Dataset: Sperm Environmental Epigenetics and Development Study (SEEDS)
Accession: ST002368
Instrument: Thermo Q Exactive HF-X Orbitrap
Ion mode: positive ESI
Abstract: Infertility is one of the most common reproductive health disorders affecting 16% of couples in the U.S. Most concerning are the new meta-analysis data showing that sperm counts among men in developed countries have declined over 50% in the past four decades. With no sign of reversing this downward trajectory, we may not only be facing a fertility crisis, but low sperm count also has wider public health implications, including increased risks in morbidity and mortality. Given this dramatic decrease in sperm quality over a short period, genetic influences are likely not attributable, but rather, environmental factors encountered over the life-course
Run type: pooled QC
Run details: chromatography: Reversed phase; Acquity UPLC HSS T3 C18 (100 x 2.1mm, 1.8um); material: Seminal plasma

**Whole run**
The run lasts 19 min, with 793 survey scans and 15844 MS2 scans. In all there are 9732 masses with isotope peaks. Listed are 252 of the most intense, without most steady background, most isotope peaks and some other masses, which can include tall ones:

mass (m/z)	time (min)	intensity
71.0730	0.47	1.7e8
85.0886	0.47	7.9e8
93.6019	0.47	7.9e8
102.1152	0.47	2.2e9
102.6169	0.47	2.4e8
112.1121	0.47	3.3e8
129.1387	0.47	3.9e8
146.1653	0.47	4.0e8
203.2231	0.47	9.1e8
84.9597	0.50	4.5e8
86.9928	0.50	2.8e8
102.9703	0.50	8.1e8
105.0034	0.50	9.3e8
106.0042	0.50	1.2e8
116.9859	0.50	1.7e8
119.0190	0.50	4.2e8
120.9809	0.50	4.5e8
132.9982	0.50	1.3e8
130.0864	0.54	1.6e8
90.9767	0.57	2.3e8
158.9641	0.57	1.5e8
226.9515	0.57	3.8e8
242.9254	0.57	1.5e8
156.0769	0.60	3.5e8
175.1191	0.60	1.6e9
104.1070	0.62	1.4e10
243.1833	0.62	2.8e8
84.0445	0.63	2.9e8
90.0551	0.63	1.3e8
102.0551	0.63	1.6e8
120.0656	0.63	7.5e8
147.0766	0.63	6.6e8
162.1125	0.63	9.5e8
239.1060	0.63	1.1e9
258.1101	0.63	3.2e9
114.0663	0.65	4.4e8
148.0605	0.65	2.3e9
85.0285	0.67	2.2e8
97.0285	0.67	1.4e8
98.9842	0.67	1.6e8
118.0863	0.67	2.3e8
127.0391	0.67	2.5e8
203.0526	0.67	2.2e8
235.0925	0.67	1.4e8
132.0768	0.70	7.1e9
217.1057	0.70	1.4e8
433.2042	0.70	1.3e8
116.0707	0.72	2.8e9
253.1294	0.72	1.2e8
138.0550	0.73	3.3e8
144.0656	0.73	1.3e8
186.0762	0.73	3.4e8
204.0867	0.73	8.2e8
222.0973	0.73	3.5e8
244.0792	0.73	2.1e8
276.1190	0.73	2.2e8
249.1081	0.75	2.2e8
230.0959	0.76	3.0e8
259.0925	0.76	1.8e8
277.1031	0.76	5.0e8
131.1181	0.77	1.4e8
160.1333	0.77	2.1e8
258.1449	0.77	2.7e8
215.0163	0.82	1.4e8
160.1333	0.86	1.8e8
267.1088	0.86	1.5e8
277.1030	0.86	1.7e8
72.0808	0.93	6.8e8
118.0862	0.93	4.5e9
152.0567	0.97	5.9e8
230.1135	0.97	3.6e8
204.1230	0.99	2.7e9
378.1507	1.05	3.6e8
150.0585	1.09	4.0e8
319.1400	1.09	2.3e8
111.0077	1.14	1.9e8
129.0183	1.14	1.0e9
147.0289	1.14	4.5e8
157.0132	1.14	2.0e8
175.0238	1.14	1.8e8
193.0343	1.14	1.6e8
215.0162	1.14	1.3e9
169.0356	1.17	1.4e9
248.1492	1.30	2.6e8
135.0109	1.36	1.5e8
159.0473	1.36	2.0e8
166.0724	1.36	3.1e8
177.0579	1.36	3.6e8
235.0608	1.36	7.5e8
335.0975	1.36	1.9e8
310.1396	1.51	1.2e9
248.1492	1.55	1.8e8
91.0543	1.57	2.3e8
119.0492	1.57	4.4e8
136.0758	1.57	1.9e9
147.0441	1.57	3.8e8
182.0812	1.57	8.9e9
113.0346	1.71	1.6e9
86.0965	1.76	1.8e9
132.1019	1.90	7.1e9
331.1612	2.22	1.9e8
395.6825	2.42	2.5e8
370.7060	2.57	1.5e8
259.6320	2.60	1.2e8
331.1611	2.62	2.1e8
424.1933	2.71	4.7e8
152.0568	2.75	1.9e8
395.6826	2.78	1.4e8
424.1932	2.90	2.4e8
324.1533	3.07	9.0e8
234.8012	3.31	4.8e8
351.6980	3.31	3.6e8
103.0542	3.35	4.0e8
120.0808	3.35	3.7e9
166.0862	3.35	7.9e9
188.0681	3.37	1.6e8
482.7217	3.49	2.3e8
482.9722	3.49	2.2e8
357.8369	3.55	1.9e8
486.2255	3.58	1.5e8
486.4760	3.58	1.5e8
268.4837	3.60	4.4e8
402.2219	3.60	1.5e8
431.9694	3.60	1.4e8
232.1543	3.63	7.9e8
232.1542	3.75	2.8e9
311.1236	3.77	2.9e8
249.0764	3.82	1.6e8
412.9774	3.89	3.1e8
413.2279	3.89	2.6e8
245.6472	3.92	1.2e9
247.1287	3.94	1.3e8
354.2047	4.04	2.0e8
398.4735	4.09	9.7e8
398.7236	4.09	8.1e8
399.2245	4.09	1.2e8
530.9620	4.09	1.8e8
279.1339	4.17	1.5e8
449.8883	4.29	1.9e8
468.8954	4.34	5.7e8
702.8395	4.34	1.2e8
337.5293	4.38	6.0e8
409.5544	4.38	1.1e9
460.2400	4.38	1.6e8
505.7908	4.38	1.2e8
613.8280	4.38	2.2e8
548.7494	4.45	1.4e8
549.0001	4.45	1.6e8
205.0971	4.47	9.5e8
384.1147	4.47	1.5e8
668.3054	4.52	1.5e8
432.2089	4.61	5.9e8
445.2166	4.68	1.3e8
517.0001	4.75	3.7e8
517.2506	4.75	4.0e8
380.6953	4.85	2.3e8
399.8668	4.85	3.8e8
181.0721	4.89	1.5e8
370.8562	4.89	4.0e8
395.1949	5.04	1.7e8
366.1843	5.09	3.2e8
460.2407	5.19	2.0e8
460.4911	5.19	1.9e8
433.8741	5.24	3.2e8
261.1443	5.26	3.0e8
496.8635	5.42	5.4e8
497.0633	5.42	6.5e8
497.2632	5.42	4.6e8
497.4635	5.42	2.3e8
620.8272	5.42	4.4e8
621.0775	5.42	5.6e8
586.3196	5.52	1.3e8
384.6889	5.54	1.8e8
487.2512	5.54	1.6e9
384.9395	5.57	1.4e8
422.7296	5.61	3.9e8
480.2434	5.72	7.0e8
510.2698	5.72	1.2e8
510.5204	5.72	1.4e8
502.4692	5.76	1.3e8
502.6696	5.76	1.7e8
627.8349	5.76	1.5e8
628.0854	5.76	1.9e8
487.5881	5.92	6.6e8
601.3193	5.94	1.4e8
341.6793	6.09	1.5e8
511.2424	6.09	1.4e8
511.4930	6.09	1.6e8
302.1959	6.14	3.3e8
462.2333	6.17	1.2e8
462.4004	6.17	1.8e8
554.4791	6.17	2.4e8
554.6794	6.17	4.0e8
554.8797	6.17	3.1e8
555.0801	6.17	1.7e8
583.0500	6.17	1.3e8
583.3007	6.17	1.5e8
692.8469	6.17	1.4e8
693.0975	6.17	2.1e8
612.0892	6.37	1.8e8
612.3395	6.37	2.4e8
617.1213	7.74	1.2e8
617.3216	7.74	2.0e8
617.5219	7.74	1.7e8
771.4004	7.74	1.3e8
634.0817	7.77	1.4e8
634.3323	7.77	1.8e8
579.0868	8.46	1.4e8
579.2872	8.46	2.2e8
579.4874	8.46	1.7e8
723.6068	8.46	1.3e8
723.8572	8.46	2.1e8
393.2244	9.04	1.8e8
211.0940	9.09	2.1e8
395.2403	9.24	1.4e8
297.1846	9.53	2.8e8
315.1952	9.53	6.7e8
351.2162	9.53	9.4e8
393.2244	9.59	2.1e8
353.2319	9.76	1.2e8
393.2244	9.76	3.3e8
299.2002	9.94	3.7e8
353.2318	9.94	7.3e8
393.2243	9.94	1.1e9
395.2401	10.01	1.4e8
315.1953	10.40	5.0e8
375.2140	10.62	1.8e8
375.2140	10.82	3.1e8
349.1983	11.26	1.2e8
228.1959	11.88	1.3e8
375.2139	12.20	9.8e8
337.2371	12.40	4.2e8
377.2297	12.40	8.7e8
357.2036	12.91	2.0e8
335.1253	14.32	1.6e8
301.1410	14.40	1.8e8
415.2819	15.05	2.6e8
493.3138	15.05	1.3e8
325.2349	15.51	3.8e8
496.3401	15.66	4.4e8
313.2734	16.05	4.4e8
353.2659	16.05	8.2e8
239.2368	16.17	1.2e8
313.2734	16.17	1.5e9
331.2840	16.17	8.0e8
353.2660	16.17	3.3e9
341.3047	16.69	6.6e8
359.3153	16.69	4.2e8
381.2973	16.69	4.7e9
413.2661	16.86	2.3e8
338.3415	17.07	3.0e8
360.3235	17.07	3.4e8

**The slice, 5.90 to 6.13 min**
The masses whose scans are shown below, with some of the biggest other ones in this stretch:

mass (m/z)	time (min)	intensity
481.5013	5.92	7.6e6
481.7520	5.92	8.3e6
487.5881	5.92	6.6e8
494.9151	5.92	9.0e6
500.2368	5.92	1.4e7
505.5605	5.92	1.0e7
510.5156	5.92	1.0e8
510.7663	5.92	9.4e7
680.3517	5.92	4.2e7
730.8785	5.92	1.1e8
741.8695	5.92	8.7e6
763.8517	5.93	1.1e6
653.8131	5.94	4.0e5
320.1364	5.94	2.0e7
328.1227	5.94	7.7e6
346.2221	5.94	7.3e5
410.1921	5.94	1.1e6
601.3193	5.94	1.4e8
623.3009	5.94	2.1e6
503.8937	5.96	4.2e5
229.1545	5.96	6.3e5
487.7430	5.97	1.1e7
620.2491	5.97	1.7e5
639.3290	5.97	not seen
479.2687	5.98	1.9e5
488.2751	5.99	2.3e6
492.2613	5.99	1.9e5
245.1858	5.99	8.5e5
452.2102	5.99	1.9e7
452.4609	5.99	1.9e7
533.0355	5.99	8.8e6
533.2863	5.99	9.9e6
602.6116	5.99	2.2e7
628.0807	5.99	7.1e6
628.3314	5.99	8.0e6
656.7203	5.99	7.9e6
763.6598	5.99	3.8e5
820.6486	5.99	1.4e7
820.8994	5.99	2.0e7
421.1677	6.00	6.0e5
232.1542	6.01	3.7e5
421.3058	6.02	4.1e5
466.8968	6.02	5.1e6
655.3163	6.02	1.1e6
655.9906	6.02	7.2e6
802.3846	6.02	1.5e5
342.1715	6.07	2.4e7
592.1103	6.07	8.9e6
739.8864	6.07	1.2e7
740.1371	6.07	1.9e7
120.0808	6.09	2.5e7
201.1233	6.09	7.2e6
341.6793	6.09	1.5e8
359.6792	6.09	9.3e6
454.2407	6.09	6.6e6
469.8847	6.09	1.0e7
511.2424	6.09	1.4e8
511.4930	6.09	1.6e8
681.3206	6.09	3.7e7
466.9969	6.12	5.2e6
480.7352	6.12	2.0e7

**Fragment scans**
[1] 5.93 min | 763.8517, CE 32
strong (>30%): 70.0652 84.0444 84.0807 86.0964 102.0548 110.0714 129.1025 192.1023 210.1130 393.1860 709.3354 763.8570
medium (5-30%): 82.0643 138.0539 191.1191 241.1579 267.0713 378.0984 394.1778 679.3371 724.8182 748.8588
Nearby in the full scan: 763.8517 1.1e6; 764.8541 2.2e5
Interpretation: Fragments with one fitting formula: 129.1025 C6H13N2O+, 110.0714 C5H8N3+, 102.0548 C4H8NO2+, 86.0964 C5H12N+, 84.0807 C5H10N+, 84.0444 C4H6NO+, 70.0652 C4H8N+. Possible markers: 110.0714 (histidine immonium), 86.0964 (leucine or isoleucine immonium), 84.0807 (lysine or pipecolate immonium).

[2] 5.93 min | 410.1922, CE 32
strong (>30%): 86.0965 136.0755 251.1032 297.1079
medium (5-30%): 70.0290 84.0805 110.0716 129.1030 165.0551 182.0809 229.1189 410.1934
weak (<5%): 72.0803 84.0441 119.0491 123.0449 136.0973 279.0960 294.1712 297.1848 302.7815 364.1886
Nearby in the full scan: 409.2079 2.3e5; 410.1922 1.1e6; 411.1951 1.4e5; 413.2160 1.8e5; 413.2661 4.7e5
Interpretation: Ion C19H28N3O7+, likely [M+H]+ of C19H27N3O7; structure open. Confidence 1.00.
Peak assignments:
  410.1934: C19H28N3O7+ precursor
  297.1079: C13H17N2O6+
  251.1032: C12H15N2O4+
  229.1189: C10H17N2O4+
  182.0809: C9H12NO3+
  165.0551: C9H9O3+
  136.0755: C8H10NO+
  129.1030: C6H13N2O+
  110.0716: C5H8N3+
  86.0965: C5H12N+
  84.0805: C5H10N+
  70.0290: C3H4NO+

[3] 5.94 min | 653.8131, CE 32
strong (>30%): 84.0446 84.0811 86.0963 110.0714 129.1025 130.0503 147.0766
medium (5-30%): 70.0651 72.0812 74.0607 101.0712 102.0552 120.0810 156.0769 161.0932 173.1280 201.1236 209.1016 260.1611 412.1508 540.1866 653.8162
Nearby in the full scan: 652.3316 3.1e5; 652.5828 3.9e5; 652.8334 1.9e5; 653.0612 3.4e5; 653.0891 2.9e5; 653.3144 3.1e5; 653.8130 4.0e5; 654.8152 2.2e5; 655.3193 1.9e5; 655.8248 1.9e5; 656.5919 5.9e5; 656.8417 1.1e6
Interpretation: Fragments with one fitting formula: 156.0769 C6H10N3O2+, 147.0766 C5H11N2O3+, 130.0503 C5H8NO3+, 129.1025 C6H13N2O+, 120.0810 C8H10N+, 110.0714 C5H8N3+, 102.0552 C4H8NO2+, 101.0712 C4H9N2O+, 86.0963 C5H12N+, 84.0811 C5H10N+, 84.0446 C4H6NO+, 72.0812 C4H10N+, 70.0651 C4H8N+. Possible markers: 110.0714 (histidine immonium), 86.0963 (leucine or isoleucine immonium), 84.0811 (lysine or pipecolate immonium). The spectrum may be mixed.

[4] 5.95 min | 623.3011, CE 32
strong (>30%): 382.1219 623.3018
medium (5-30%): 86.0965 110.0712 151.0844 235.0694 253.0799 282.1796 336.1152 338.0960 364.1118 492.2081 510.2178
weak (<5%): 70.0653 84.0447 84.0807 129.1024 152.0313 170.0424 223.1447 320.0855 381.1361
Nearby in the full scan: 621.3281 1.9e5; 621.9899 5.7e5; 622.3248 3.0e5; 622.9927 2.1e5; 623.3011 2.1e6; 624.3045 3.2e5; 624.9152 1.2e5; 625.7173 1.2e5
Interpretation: Ion C26H44N6NaO10+, likely [M+Na]+ of C26H44N6O10; structure open. Confidence 0.95.
Peak assignments:
  623.3018: C26H44N6NaO10+ precursor
  510.2178: C20H33N5NaO9+
  381.1361: C11H21N6O9+
  364.1118: C14H19N3NaO7+
  336.1152: C10H18N5O8+
  320.0855: C12H15N3NaO6+
  282.1796: C12H25N3NaO3+
  253.0799: C9H14N2NaO5+
  235.0694: C9H12N2NaO4+
  223.1447: C12H19N2O2+
  170.0424: C5H9NNaO4+
  152.0313: C5H7NNaO3+
  151.0844: C6H12N2NaO+
  129.1024: C6H13N2O+
  110.0712: C5H8N3+
  86.0965: C5H12N+
  84.0807: C5H10N+
  84.0447: C4H6NO+
  70.0653: C4H8N+

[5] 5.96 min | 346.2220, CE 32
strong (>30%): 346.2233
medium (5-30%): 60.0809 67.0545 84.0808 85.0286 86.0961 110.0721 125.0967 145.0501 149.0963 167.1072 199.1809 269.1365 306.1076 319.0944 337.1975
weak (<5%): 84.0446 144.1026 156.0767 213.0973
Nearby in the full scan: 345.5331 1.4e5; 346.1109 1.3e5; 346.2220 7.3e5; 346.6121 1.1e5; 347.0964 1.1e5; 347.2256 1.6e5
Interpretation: CAR 10:1;O2, C17H31NO6, [M+H]+; acylcarnitine by its class-specific fragments.
Peak assignments:
  346.2233: C17H32NO6+ precursor
  167.1072: C10H15O2+
  149.0963: C10H13O+
  145.0501: C6H9O4+
  144.1026: C7H14NO2+
  125.0967: C8H13O+
  86.0961: C5H12N+
  85.0286: C4H5O2+
  84.0808: C5H10N+
  84.0446: C4H6NO+
  67.0545: C5H7+
  60.0809: C3H10N+

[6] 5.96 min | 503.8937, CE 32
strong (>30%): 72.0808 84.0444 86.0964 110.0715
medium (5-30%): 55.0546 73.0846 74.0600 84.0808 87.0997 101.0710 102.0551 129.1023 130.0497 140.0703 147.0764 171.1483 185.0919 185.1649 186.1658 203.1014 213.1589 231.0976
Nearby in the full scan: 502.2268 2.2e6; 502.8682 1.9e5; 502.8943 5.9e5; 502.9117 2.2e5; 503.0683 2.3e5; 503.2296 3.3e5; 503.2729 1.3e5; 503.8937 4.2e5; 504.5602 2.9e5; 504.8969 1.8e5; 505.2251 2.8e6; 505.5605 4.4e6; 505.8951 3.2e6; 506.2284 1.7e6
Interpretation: Fragments with one fitting formula: 147.0764 C5H11N2O3+, 130.0497 C5H8NO3+, 129.1023 C6H13N2O+, 110.0715 C5H8N3+, 102.0551 C4H8NO2+, 101.0710 C4H9N2O+, 86.0964 C5H12N+, 84.0808 C5H10N+, 84.0444 C4H6NO+, 74.0600 C3H8NO+, 72.0808 C4H10N+, 55.0546 C4H7+. Possible markers: 110.0715 (histidine immonium), 86.0964 (leucine or isoleucine immonium), 84.0808 (lysine or pipecolate immonium). The spectrum may be mixed.

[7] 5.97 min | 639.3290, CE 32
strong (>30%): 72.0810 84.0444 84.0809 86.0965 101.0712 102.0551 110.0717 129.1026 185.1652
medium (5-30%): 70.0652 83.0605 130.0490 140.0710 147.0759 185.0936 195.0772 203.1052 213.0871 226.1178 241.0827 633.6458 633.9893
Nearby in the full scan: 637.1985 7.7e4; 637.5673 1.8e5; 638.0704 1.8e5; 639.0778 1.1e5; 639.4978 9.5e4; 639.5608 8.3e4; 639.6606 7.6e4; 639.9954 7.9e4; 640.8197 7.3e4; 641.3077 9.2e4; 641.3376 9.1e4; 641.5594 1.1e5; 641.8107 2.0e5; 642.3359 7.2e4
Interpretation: Fragments with one fitting formula: 140.0710 C7H10NO2+, 129.1026 C6H13N2O+, 110.0717 C5H8N3+, 102.0551 C4H8NO2+, 101.0712 C4H9N2O+, 86.0965 C5H12N+, 84.0809 C5H10N+, 84.0444 C4H6NO+, 83.0605 C4H7N2+, 72.0810 C4H10N+, 70.0652 C4H8N+. Possible markers: 110.0717 (histidine immonium), 86.0965 (leucine or isoleucine immonium), 84.0809 (lysine or pipecolate immonium).

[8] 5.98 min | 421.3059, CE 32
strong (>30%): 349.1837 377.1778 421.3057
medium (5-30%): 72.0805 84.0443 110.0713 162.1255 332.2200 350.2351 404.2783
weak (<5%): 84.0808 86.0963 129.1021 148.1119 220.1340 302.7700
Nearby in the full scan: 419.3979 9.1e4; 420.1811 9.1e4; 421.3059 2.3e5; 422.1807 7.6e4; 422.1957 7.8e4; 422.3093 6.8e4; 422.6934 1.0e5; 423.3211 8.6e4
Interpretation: Best ion formula, uncertain: C24H41N2O4+. This scan alone may not settle the call.

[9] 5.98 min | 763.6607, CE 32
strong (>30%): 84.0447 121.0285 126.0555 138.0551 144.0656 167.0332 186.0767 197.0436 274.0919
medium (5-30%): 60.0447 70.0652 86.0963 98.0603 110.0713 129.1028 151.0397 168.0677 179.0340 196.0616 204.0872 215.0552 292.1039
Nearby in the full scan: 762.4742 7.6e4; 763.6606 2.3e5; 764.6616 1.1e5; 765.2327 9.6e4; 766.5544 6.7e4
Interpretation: Fragments with one fitting formula: 144.0656 C6H10NO3+, 138.0551 C7H8NO2+, 129.1028 C6H13N2O+, 126.0555 C6H8NO2+, 110.0713 C5H8N3+, 98.0603 C5H8NO+, 86.0963 C5H12N+, 84.0447 C4H6NO+, 70.0652 C4H8N+, 60.0447 C2H6NO+. Possible markers: 110.0713 (histidine immonium), 84.0447 (glutamate or glutamine fragment), 70.0652 (proline immonium).

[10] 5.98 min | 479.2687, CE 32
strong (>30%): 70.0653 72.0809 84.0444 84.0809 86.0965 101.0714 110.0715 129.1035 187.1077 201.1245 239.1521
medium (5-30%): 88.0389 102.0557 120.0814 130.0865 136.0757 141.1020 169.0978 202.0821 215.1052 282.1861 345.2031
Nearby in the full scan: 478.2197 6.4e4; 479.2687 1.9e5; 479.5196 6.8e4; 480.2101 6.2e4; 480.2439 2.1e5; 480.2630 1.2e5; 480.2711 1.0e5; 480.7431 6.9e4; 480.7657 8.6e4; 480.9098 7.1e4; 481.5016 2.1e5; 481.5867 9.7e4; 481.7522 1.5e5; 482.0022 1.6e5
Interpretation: Fragments with one fitting formula: 169.0978 C8H13N2O2+, 141.1020 C7H13N2O+, 136.0757 C8H10NO+, 130.0865 C6H12NO2+, 120.0814 C8H10N+, 110.0715 C5H8N3+, 101.0714 C4H9N2O+, 88.0389 C3H6NO2+, 86.0965 C5H12N+, 84.0809 C5H10N+, 84.0444 C4H6NO+, 72.0809 C4H10N+, 70.0653 C4H8N+. Possible markers: 136.0757 (tyrosine immonium), 110.0715 (histidine immonium), 86.0965 (leucine or isoleucine immonium).

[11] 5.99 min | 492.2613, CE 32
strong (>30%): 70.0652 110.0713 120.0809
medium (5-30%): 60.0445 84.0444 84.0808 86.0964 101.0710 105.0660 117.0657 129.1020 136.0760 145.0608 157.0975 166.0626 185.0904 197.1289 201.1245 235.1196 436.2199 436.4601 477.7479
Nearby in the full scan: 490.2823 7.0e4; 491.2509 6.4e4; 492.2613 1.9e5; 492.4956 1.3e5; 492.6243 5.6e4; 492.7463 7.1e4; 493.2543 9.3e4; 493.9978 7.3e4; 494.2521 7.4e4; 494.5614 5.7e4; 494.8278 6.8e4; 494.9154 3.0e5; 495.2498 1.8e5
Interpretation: Fragments with one fitting formula: 157.0975 C7H13N2O2+, 145.0608 C5H9N2O3+, 136.0760 C8H10NO+, 129.1020 C6H13N2O+, 120.0809 C8H10N+, 117.0657 C4H9N2O2+, 110.0713 C5H8N3+, 105.0660 C3H9N2O2+, 101.0710 C4H9N2O+, 86.0964 C5H12N+, 84.0808 C5H10N+, 84.0444 C4H6NO+, 70.0652 C4H8N+, 60.0445 C2H6NO+. Possible markers: 120.0809 (phenylalanine immonium), 110.0713 (histidine immonium), 86.0964 (leucine or isoleucine immonium). The spectrum may be mixed.

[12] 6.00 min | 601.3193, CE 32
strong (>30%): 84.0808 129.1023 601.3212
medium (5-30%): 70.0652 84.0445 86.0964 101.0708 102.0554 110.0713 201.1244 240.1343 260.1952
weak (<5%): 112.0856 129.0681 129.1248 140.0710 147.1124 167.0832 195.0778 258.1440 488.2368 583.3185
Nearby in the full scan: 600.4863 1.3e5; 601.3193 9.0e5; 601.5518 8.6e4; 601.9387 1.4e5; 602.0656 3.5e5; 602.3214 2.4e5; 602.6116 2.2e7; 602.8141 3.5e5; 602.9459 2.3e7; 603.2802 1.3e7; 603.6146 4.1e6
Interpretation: Comes out with scan 4, and together they fit one molecule, C26H44N6O10, as [M+Na]+ there and [M+H]+ here. So this ion is probably C26H45N6O10+.
Peak assignments:
  601.3212: C26H45N6O10+ precursor
  240.1343: C11H18N3O3+
  201.1244: C9H17N2O3+
  129.1023: C6H13N2O+
  110.0713: C5H8N3+
  102.0554: C4H8NO2+
  101.0708: C4H9N2O+
  86.0964: C5H12N+
  84.0808: C5H10N+
  84.0445: C4H6NO+
  70.0652: C4H8N+

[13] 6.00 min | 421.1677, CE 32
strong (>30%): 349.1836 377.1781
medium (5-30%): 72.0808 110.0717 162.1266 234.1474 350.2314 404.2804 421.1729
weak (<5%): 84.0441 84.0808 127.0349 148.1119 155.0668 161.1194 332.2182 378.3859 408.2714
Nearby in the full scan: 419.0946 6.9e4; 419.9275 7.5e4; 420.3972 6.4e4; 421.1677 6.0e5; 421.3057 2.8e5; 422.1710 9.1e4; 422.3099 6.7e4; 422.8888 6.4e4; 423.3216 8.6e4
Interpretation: Neutral losses: CO2 to 377.1781. Formula candidates: C14H25N6O9+ 0.50. Top candidate: [M+H]+ of C14H24N6O9. Under C14H25N6O9+: fragments: 377.1781 C13H25N6O7+, 349.1836 C12H25N6O6+, 110.0717 C5H8N3+, 72.0808 C4H10N+.

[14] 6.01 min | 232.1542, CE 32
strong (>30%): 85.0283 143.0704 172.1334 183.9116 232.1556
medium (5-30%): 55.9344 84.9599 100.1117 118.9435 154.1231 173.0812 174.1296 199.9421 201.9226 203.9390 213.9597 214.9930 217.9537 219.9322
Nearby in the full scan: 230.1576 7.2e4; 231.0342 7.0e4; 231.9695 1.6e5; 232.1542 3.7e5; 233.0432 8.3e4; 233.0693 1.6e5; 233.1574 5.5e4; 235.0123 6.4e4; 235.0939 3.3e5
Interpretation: Composition C11H22NO4+; not identified further. Confidence 1.00.
Peak assignments:
  232.1556: C11H22NO4+ precursor
  173.0812: C8H13O4+
  172.1334: C9H18NO2+
  154.1231: C9H16NO+
  143.0704: C7H11O3+
  100.1117: C6H14N+
  85.0283: C4H5O2+

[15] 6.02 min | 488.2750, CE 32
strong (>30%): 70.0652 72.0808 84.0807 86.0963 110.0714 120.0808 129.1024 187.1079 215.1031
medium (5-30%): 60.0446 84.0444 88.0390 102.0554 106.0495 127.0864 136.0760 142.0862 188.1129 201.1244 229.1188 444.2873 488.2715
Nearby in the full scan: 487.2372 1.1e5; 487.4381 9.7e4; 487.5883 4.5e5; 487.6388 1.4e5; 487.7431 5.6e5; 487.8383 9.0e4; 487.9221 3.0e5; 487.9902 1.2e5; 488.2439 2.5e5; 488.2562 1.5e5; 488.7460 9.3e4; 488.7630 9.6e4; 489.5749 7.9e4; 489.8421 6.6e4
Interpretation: Fragments with one fitting formula: 142.0862 C7H12NO2+, 136.0760 C8H10NO+, 129.1024 C6H13N2O+, 127.0864 C6H11N2O+, 120.0808 C8H10N+, 110.0714 C5H8N3+, 106.0495 C3H8NO3+, 102.0554 C4H8NO2+, 88.0390 C3H6NO2+, 86.0963 C5H12N+, 84.0807 C5H10N+, 84.0444 C4H6NO+, 72.0808 C4H10N+, 70.0652 C4H8N+, 60.0446 C2H6NO+. Possible markers: 120.0808 (phenylalanine immonium), 110.0714 (histidine immonium), 86.0963 (leucine or isoleucine immonium). Formula candidates: C26H38N3O6+ 0.34.

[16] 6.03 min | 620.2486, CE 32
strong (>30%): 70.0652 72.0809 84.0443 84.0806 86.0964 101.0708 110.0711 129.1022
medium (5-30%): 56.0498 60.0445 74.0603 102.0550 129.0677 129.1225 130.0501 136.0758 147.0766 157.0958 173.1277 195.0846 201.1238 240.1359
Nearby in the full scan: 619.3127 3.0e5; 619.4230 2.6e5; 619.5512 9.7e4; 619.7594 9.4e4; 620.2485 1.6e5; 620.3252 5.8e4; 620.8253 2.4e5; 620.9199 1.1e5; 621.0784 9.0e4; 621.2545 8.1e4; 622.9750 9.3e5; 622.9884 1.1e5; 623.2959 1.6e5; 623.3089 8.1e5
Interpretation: Fragments with one fitting formula: 147.0766 C5H11N2O3+, 136.0758 C8H10NO+, 130.0501 C5H8NO3+, 129.1022 C6H13N2O+, 110.0711 C5H8N3+, 102.0550 C4H8NO2+, 101.0708 C4H9N2O+, 86.0964 C5H12N+, 84.0806 C5H10N+, 84.0443 C4H6NO+, 74.0603 C3H8NO+, 72.0809 C4H10N+, 70.0652 C4H8N+, 60.0445 C2H6NO+, 56.0498 C3H6N+. Possible markers: 136.0758 (tyrosine immonium), 110.0711 (histidine immonium), 86.0964 (leucine or isoleucine immonium). The spectrum may be mixed.

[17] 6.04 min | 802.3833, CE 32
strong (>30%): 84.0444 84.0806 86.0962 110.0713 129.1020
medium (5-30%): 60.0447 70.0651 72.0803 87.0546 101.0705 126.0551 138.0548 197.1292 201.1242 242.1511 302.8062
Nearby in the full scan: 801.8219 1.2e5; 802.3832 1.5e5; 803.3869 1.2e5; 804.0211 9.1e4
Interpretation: Fragments with one fitting formula: 138.0548 C7H8NO2+, 129.1020 C6H13N2O+, 126.0551 C6H8NO2+, 110.0713 C5H8N3+, 101.0705 C4H9N2O+, 86.0962 C5H12N+, 84.0806 C5H10N+, 84.0444 C4H6NO+, 72.0803 C4H10N+, 70.0651 C4H8N+, 60.0447 C2H6NO+. Possible markers: 110.0713 (histidine immonium), 86.0962 (leucine or isoleucine immonium), 84.0806 (lysine or pipecolate immonium).

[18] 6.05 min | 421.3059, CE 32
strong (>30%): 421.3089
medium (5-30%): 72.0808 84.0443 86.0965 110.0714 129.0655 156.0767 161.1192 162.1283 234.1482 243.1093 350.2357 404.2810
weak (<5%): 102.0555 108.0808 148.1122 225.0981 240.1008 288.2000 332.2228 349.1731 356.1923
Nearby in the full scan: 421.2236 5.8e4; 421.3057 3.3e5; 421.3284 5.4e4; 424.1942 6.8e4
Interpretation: Best ion formula, uncertain: C24H41N2O4+. Confidence 0.66.
Peak assignments:
  421.3089: C24H41N2O4+ precursor
  404.2810: C24H38NO4+
  332.2228: C20H30NO3+
  234.1482: C14H20NO2+
  162.1283: C11H16N+
  161.1192: C11H15N+•
  148.1122: C10H14N+
  129.0655: C5H9N2O2+
  108.0808: C7H10N+
  102.0555: C4H8NO2+
  86.0965: C5H12N+
  84.0443: C4H6NO+
  72.0808: C4H10N+

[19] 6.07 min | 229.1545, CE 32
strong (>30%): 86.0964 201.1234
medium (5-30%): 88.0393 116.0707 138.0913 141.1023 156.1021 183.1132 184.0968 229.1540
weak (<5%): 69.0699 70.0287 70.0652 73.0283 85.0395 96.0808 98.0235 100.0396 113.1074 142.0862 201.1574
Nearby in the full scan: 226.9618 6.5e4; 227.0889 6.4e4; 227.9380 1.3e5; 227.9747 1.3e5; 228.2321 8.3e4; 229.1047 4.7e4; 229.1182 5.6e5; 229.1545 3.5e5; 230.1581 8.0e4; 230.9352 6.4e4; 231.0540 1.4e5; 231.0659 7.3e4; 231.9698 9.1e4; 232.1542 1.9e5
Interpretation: Ion C11H21N2O3+, likely [M+H]+ of C11H20N2O3; structure open. Confidence 0.71. Class: Carboxylic acids and derivatives. The spectrum may be mixed.
Peak assignments:
  229.1540: C11H21N2O3+ precursor
  201.1234: C9H17N2O3+
  184.0968: C9H14NO3+
  183.1132: C9H15N2O2+
  156.1021: C8H14NO2+
  141.1023: C7H13N2O+
  138.0913: C8H12NO+
  116.0707: C5H10NO2+
  88.0393: C3H6NO2+
  86.0964: C5H12N+

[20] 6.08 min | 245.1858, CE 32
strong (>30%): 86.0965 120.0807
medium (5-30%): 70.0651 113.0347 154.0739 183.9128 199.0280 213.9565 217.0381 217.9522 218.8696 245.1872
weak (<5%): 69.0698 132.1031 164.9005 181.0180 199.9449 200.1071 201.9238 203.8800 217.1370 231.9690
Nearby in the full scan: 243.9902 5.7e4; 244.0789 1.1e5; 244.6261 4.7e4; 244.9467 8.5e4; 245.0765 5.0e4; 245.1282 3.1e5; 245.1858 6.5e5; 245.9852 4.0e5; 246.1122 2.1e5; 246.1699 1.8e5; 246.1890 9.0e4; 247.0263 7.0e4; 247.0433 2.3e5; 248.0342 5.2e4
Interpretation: Ion C12H25N2O3+, likely [M+H]+ of C12H24N2O3; structure open. Confidence 0.71. Class: Carboxylic acids and derivatives. This scan alone may not settle the call.
Peak assignments:
  245.1872: C12H25N2O3+ precursor
  120.0807: C8H10N+
  113.0347: C4H5N2O2+
  86.0965: C5H12N+
  70.0651: C4H8N+

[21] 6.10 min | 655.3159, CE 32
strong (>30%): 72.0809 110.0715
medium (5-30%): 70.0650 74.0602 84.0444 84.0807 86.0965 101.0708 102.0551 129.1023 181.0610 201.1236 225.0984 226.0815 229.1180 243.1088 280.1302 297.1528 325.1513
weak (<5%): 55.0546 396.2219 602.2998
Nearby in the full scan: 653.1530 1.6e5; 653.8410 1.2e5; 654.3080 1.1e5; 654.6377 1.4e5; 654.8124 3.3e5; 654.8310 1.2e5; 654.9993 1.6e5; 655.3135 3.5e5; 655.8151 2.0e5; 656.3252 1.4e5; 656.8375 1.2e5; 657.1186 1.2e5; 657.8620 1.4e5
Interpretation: Fragments with one fitting formula: 129.1023 C6H13N2O+, 110.0715 C5H8N3+, 102.0551 C4H8NO2+, 101.0708 C4H9N2O+, 86.0965 C5H12N+, 84.0807 C5H10N+, 84.0444 C4H6NO+, 74.0602 C3H8NO+, 72.0809 C4H10N+, 70.0650 C4H8N+. Possible markers: 110.0715 (histidine immonium), 86.0965 (leucine or isoleucine immonium), 84.0807 (lysine or pipecolate immonium). The spectrum may be mixed.

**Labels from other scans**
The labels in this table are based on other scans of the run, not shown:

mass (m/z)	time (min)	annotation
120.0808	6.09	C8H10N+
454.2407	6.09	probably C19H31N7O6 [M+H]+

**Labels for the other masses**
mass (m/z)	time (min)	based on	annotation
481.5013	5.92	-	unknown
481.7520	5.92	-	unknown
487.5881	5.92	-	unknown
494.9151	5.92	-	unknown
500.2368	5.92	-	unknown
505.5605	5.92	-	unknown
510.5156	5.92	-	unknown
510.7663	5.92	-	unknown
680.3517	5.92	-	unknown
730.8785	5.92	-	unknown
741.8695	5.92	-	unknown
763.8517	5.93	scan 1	unknown
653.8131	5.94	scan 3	unknown
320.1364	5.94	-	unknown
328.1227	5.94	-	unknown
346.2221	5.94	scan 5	CAR 10:1;O2, C17H31NO6 [M+H]+
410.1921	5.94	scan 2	probably C19H27N3O7 [M+H]+
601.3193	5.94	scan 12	probably C26H44N6O10 [M+H]+
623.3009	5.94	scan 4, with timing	probably [M+Na]+ of the molecule that gives 601.3193 (C26H44N6O10)
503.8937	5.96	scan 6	unknown
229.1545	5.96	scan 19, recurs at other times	probably C11H20N2O3 [M+H]+ (the spectrum may be mixed) (perhaps background, or a peak's tail)
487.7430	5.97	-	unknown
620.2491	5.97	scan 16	unknown
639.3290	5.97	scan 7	unknown
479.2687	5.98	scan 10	unknown
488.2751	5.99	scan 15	unknown
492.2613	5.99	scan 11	unknown
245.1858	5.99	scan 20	probably C12H24N2O3 [M+H]+
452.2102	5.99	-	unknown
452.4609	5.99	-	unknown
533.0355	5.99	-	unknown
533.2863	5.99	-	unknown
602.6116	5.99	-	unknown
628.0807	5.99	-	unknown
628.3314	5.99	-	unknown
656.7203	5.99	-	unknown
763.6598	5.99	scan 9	unknown
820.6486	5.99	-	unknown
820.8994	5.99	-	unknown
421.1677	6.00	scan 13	unknown
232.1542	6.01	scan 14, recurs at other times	C11H22NO4+ (perhaps background, or a peak's tail)
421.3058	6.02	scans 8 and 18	tentatively C24H41N2O4+
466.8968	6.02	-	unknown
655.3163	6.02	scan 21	unknown
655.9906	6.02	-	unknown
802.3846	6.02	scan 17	unknown
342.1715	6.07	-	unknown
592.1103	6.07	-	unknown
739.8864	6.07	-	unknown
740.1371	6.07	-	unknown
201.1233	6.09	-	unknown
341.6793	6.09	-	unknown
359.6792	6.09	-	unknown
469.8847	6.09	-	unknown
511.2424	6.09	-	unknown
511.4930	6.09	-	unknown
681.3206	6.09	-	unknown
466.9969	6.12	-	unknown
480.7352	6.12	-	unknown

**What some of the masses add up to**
- At 5.94 min, 2 masses probably come from one molecule, C26H44N6O10: 601.3193 [M+H]+ and 623.3009 [M+Na]+.